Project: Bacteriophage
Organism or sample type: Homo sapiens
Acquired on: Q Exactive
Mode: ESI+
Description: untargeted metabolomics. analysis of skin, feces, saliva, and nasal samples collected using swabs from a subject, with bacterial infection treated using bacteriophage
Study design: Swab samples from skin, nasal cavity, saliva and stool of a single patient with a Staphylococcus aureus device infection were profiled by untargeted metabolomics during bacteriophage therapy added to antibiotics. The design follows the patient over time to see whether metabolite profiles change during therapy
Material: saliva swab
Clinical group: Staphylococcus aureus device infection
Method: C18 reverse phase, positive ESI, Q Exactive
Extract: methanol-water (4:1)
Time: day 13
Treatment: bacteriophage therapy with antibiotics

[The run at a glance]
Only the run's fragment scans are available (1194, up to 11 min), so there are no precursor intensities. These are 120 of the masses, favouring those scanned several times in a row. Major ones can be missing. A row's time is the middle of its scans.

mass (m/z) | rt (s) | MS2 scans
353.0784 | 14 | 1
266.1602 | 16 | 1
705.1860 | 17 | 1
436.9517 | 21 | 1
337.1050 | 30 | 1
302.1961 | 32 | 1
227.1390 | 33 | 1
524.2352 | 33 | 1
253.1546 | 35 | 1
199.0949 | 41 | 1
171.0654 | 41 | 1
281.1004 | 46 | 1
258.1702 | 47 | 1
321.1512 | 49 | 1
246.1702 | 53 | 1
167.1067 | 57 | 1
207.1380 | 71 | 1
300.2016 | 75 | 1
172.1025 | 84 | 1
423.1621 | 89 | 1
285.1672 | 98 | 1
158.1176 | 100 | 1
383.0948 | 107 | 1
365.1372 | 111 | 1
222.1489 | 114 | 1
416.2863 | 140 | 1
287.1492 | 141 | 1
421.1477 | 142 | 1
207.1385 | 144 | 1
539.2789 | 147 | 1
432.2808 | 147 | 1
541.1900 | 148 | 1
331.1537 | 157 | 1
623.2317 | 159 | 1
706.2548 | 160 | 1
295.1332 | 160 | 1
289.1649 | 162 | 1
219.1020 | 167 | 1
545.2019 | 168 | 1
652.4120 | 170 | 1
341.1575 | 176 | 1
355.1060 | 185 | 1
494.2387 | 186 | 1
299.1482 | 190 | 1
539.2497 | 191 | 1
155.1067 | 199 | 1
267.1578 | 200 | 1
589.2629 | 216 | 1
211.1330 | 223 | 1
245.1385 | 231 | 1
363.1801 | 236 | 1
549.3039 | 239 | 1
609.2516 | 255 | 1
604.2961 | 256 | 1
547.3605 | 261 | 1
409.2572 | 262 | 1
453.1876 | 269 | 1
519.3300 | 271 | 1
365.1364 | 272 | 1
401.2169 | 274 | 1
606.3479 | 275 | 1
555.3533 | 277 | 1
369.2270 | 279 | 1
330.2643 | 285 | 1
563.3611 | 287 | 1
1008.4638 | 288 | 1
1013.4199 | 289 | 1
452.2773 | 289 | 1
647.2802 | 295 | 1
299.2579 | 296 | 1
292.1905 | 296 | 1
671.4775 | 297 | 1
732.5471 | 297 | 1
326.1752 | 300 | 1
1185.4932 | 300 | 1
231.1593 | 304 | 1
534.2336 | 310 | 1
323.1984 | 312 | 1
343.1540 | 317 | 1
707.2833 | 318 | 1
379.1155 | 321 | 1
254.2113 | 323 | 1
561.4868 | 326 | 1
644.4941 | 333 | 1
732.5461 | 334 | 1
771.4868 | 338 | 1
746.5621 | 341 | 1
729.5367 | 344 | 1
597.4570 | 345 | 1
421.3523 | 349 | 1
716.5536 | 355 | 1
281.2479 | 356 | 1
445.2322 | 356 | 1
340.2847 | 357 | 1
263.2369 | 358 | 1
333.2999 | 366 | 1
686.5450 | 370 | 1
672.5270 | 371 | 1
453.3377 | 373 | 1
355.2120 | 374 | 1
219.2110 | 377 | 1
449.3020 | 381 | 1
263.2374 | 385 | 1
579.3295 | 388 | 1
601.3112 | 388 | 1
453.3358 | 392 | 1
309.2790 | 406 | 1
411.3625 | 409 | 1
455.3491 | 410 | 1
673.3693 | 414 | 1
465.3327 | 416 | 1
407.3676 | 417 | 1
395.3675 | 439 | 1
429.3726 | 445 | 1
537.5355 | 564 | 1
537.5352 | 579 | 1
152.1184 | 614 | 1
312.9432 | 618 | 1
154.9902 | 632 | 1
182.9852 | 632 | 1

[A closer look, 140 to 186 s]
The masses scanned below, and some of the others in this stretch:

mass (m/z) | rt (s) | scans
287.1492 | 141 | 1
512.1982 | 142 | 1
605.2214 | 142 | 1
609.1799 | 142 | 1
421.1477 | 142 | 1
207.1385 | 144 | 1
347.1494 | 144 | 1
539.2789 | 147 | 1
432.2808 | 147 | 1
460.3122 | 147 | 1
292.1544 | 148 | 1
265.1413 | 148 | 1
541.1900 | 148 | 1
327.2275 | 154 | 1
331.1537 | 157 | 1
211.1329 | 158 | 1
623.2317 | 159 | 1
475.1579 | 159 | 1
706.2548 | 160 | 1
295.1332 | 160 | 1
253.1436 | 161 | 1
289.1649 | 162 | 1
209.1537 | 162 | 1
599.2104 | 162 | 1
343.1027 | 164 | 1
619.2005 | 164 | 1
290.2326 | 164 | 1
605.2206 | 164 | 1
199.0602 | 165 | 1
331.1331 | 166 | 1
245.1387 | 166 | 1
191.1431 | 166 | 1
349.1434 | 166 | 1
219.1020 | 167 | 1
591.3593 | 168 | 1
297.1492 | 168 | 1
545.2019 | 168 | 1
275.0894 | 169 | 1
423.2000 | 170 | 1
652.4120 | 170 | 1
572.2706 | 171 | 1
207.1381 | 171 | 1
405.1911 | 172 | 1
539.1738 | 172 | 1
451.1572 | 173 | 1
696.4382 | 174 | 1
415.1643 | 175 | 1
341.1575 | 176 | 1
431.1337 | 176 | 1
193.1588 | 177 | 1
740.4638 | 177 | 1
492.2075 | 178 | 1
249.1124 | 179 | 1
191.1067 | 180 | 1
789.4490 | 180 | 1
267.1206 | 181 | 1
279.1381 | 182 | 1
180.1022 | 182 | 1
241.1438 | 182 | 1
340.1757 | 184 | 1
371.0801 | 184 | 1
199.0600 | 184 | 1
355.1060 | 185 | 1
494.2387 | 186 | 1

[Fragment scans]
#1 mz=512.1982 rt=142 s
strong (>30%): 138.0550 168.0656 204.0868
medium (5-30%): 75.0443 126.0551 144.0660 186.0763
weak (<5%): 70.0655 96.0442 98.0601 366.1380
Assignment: Tentatively globo-H, CC(=O)NC1C(O)OC(CO)C(O)C1OC1OC(CO)C(O)C(O)C1OC1OC(C)C(O)C(O)C1O or a related isomer (C20H35NO15, [M+H-H2O]+). (p = 0.52).
Ranked candidates for C20H35NO15 [M+H-H2O]+: globo-H, CC(=O)NC1C(O)OC(CO)C(O)C1OC1OC(CO)C(O)C(O)C1OC1OC(C)C(O)C(O)C1O, p=0.31; Glycan Le-X Trisaccharide, CC(=O)NC1C(O)OC(CO)C(OC2OC(CO)C(O)C(O)C2O)C1OC1OC(C)C(O)C(O)C1O, p=0.08; Glycan Le-A Trisaccharide, CC(=O)NC1C(O)OC(CO)C(OC2OC(C)C(O)C(O)C2O)C1OC1OC(CO)C(O)C(O)C1O, p=0.06; other, p=0.55

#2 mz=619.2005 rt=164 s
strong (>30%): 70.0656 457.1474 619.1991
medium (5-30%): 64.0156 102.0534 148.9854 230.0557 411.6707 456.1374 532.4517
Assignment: Losses from the precursor: C6H10O5 to 457.1474. Low-mass fragments fit 70.0656 C4H8N+. No formula scored well. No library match.

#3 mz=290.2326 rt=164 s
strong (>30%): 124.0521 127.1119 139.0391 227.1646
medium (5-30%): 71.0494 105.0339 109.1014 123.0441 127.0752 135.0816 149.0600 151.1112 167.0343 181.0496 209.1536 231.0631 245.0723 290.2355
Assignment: Best ion formula, uncertain: C15H32NO4+. (p = 0.71)

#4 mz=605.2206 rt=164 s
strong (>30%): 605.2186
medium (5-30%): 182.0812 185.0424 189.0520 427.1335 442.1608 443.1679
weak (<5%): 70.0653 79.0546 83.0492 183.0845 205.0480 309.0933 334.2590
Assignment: Losses from the precursor: C6H10O5 to 443.1679. Low-mass fragments fit 83.0492 C5H7O+, 79.0546 C6H7+, 70.0653 C4H8N+. No formula scored well. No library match.

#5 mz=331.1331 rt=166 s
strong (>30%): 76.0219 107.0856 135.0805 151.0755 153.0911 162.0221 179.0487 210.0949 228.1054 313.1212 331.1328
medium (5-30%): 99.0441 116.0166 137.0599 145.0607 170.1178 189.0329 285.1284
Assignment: Losses from the precursor: CH2O2 to 285.1284. Best ion formula, uncertain: C14H23N2O5S+. Another ion of the same compound would help confirm this. (p = 0.68)

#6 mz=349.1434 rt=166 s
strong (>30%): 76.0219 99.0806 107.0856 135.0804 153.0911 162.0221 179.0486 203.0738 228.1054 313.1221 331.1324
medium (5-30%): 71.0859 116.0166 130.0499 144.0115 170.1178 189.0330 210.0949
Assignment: Losses from the precursor: H2O to 331.1324, 2 H2O to 313.1221. Likely formula C14H24N2O6S ([M+H]+, ion C14H25N2O6S+). (p = 0.90).
Ranked candidates for C14H24N2O6S [M+H]+: CCCCCC(=O)C(CC(=O)O)SCC(N)C(=O)NCC(=O)O (in silico), p=0.10; other, p=0.90

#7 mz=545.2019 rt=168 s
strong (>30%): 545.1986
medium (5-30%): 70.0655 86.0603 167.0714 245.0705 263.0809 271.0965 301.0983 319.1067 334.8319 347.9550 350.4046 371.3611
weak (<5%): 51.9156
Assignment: Low-mass fragments fit 86.0603 C4H8NO+, 70.0655 C4H8N+. No formula scored well. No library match.

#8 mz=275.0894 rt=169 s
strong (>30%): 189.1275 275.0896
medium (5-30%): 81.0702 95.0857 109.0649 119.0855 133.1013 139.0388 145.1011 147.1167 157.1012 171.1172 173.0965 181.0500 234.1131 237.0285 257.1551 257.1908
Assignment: Best ion formula, uncertain: C13H16NaO5+. (p = 0.59)

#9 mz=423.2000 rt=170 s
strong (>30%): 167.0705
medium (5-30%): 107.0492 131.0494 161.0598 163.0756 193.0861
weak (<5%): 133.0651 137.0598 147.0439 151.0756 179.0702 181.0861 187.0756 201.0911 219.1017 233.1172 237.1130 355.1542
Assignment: Tentatively 5,5'-Dimethoxysecoisolariciresinol, COc1cc(CC(CO)C(CO)Cc2cc(OC)c(O)c(OC)c2)cc(OC)c1O (C22H30O8, [M+H]+). (p = 0.56).
Ranked candidates for C22H30O8 [M+H]+: 5,5'-Dimethoxysecoisolariciresinol, COc1cc(CC(CO)C(CO)Cc2cc(OC)c(O)c(OC)c2)cc(OC)c1O, p=0.56; COc1cc(CC(O)C(O)CC(O)CCc2cc(OC)c(O)c(OC)c2)ccc1O, p=0.04; other, p=0.40

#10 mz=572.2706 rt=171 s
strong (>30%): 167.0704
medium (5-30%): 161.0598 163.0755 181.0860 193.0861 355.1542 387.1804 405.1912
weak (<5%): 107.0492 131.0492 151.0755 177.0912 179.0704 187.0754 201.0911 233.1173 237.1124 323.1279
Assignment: Tentatively Ssioriside, COc1cc(CC(CO)C(COC2OCC(O)C(O)C2O)Cc2cc(OC)c(O)c(OC)c2)cc(OC)c1O or a related isomer (C27H38O12, [M+NH4]+). (p = 0.69) Class: Lignan glycosides.

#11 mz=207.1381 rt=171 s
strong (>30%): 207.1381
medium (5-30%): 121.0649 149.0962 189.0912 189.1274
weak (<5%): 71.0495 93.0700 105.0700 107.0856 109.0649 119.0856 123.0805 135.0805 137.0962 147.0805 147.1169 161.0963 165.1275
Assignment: Losses from the precursor: H2O to 189.1274, C2H2O to 165.1275, C2H6O to 161.0963, C2H4O2 to 147.1169. Likely formula C13H18O2 ([M+H]+, ion C13H19O2+). (p = 0.79).
Ranked candidates for C13H18O2 [M+H]+: 4-Oxo-b-ionone, CC(=O)C=CC1=C(C)C(=O)CCC1(C)C, p=0.07; CC1=CCC2(O1)C(C)=CC(=O)CC2(C)C, p=0.06; 3,5,5-trimethyl-4-[(E)-3-oxobut-1-enyl]cyclohex-3-en-1-one, CC(=O)C=CC1=C(C)CC(=O)CC1(C)C, p=0.05; other, p=0.82

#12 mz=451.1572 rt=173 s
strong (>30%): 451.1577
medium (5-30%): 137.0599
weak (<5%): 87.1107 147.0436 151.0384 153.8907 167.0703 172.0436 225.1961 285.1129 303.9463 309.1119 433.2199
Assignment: Best ion formula, uncertain: C20H28NaO10+. This scan alone may not settle the call. (p = 0.79)

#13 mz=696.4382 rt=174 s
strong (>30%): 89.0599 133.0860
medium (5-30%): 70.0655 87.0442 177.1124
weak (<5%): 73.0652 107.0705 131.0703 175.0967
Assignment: Likely HO-PEG15-OH, OCCOCCOCCOCCOCCOCCOCCOCCOCCOCCOCCOCCOCCOCCOCCO (C30H62O16, [M+NH4]+). (p = 0.89).
Ranked candidates for C30H62O16 [M+NH4]+: HO-PEG15-OH, OCCOCCOCCOCCOCCOCCOCCOCCOCCOCCOCCOCCOCCOCCOCCO, p=0.89; other, p=0.11

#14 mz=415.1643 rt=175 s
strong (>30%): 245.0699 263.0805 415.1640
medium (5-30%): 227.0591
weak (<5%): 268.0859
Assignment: Formula candidates: C17H27N4O6S+ 0.11. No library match.

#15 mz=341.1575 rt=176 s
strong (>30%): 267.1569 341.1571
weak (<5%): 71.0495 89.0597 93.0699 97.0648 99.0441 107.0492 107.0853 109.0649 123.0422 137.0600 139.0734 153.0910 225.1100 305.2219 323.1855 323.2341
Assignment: Losses from the precursor: C2H2O3 to 267.1569. Best ion formula, uncertain: C15H26NaO7+. (p = 0.64)

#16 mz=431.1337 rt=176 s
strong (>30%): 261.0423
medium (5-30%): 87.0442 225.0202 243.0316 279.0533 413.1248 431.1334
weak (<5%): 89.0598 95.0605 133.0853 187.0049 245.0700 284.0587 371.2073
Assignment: Composition C22H23O9+; not identified further. This scan alone may not settle the call. Some main peaks are unassigned, so the spectrum may be mixed.

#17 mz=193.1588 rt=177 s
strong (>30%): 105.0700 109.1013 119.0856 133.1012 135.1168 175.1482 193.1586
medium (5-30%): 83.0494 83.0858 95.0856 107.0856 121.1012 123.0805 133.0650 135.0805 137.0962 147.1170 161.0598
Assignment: Composition C13H21O+; not identified further. (p = 0.99).
Ranked candidates: 4-(3-hydroxybutylidene)-3,3,5-trimethylcyclohexan-1-one, CC(O)CC=C1C(C)CC(=O)CC1(C)C as [M+H-H2O]+, p=0.07; beta-ionone, CC(=O)C=CC1=C(C)CCCC1(C)C as [M+H]+, p=0.05; other, p=0.88

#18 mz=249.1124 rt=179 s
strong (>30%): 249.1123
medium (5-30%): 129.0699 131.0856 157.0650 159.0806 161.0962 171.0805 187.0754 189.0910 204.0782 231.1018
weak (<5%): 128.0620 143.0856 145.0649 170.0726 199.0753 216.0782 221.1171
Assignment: Composition C14H17O4+; not identified further. (p = 1.00)

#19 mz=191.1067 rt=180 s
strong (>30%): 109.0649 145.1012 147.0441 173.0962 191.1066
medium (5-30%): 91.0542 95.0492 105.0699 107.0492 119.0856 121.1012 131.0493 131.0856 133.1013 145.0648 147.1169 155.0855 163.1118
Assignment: Composition C12H15O2+; not identified further. (p = 1.00)

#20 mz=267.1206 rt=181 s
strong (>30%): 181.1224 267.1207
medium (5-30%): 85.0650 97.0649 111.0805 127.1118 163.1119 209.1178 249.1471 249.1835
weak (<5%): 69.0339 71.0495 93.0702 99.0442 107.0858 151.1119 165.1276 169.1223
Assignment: Composition C12H20NaO5+; not identified further. Another ion of the same compound would help confirm this. (p = 0.96)

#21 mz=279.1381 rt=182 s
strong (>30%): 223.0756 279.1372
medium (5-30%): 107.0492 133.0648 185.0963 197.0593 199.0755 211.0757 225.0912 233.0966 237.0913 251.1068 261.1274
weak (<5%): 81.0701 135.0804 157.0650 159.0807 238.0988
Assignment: Composition C19H19O2+; not identified further. (p = 0.99)

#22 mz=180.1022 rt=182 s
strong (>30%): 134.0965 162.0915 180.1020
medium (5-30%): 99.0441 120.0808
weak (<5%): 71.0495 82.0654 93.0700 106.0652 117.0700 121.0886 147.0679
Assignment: Likely formula C10H13NO2 ([M+H]+, ion C10H14NO2+). (p = 0.86)

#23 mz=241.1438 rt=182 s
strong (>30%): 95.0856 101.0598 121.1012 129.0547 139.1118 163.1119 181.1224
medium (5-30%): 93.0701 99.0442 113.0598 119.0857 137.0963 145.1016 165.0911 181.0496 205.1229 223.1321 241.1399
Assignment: Composition C13H21O4+; not identified further. (p = 0.99)

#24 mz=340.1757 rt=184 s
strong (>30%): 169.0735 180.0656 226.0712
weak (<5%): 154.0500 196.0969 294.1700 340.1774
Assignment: Likely formula C17H25NO6 ([M+H]+, ion C17H26NO6+). (p = 0.92)

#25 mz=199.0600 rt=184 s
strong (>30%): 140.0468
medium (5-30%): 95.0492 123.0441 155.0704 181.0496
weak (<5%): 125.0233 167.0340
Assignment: C9H10O5, seen as [M+H]+. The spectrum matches Syringic acid, COc1cc(C(=O)O)cc(OC)c1O (MSI level 2).

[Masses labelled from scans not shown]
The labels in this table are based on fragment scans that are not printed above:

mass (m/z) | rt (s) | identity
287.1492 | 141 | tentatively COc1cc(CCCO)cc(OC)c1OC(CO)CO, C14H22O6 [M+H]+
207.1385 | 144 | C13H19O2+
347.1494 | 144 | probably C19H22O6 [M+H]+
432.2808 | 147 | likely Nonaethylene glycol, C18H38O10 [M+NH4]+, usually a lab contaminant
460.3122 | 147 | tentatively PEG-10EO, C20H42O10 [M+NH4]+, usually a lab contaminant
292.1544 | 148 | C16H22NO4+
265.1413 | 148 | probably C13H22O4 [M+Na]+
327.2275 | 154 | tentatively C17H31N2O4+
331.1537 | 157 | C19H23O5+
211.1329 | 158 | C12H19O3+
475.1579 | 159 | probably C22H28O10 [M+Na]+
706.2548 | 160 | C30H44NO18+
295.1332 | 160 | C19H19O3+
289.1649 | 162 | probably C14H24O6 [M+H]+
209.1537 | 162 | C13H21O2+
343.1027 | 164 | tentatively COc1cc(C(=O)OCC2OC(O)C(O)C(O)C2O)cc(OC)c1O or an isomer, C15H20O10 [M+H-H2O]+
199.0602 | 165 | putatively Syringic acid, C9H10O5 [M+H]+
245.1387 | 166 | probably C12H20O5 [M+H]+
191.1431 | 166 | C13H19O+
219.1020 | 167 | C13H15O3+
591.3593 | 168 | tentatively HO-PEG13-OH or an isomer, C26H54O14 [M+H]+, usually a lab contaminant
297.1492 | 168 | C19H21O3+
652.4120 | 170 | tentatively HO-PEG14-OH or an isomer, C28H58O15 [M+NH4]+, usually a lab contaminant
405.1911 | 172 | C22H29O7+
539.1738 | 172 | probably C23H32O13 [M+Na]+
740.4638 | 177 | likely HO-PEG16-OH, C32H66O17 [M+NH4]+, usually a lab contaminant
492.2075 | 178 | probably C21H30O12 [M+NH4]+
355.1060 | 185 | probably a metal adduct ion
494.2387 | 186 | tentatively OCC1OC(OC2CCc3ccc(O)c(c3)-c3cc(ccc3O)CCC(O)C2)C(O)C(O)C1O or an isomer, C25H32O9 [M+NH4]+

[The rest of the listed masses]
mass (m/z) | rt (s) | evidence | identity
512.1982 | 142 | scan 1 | tentatively globo-H or an isomer, C20H35NO15 [M+H-H2O]+
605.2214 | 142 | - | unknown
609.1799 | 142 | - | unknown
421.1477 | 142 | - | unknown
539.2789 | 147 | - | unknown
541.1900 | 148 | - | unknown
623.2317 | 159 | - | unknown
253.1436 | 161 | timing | probably [M+H-2H2O]+ of the molecule that gives 289.1649 (C14H24O6)
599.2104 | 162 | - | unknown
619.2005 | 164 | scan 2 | unknown
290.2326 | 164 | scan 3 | tentatively C15H32NO4+
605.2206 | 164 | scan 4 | unknown
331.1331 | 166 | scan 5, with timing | probably [M+H-H2O]+ of the molecule that gives 349.1434 (C14H24N2O6S)
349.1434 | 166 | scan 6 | probably C14H24N2O6S [M+H]+
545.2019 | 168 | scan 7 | unknown
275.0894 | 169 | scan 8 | tentatively C13H16NaO5+
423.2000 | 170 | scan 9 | tentatively 5,5'-Dimethoxysecoisolariciresinol, C22H30O8 [M+H]+
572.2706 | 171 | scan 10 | tentatively Ssioriside or an isomer, C27H38O12 [M+NH4]+
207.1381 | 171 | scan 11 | probably C13H18O2 [M+H]+
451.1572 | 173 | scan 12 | tentatively C20H28NaO10+
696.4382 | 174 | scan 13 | likely HO-PEG15-OH, C30H62O16 [M+NH4]+, usually a lab contaminant
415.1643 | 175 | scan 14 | unknown
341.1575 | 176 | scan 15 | tentatively C15H26NaO7+
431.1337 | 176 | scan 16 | probably C22H23O9+ (the spectrum may be mixed)
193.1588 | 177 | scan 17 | C13H21O+
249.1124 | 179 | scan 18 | C14H17O4+
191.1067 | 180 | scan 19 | C12H15O2+
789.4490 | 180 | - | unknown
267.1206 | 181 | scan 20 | probably C12H20NaO5+
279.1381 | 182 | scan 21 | C19H19O2+
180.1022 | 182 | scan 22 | probably C10H13NO2 [M+H]+
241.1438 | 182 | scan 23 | C13H21O4+
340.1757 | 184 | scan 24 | probably C17H25NO6 [M+H]+
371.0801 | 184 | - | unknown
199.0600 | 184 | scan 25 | putatively Syringic acid, C9H10O5 [M+H]+

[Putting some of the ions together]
- At 162 s, 2 masses probably come from one molecule, C14H24O6: 289.1649 [M+H]+ and 253.1436 [M+H-2H2O]+.
- At 166 s, 2 masses probably come from one molecule, C14H24N2O6S: 349.1434 [M+H]+ and 331.1331 [M+H-H2O]+.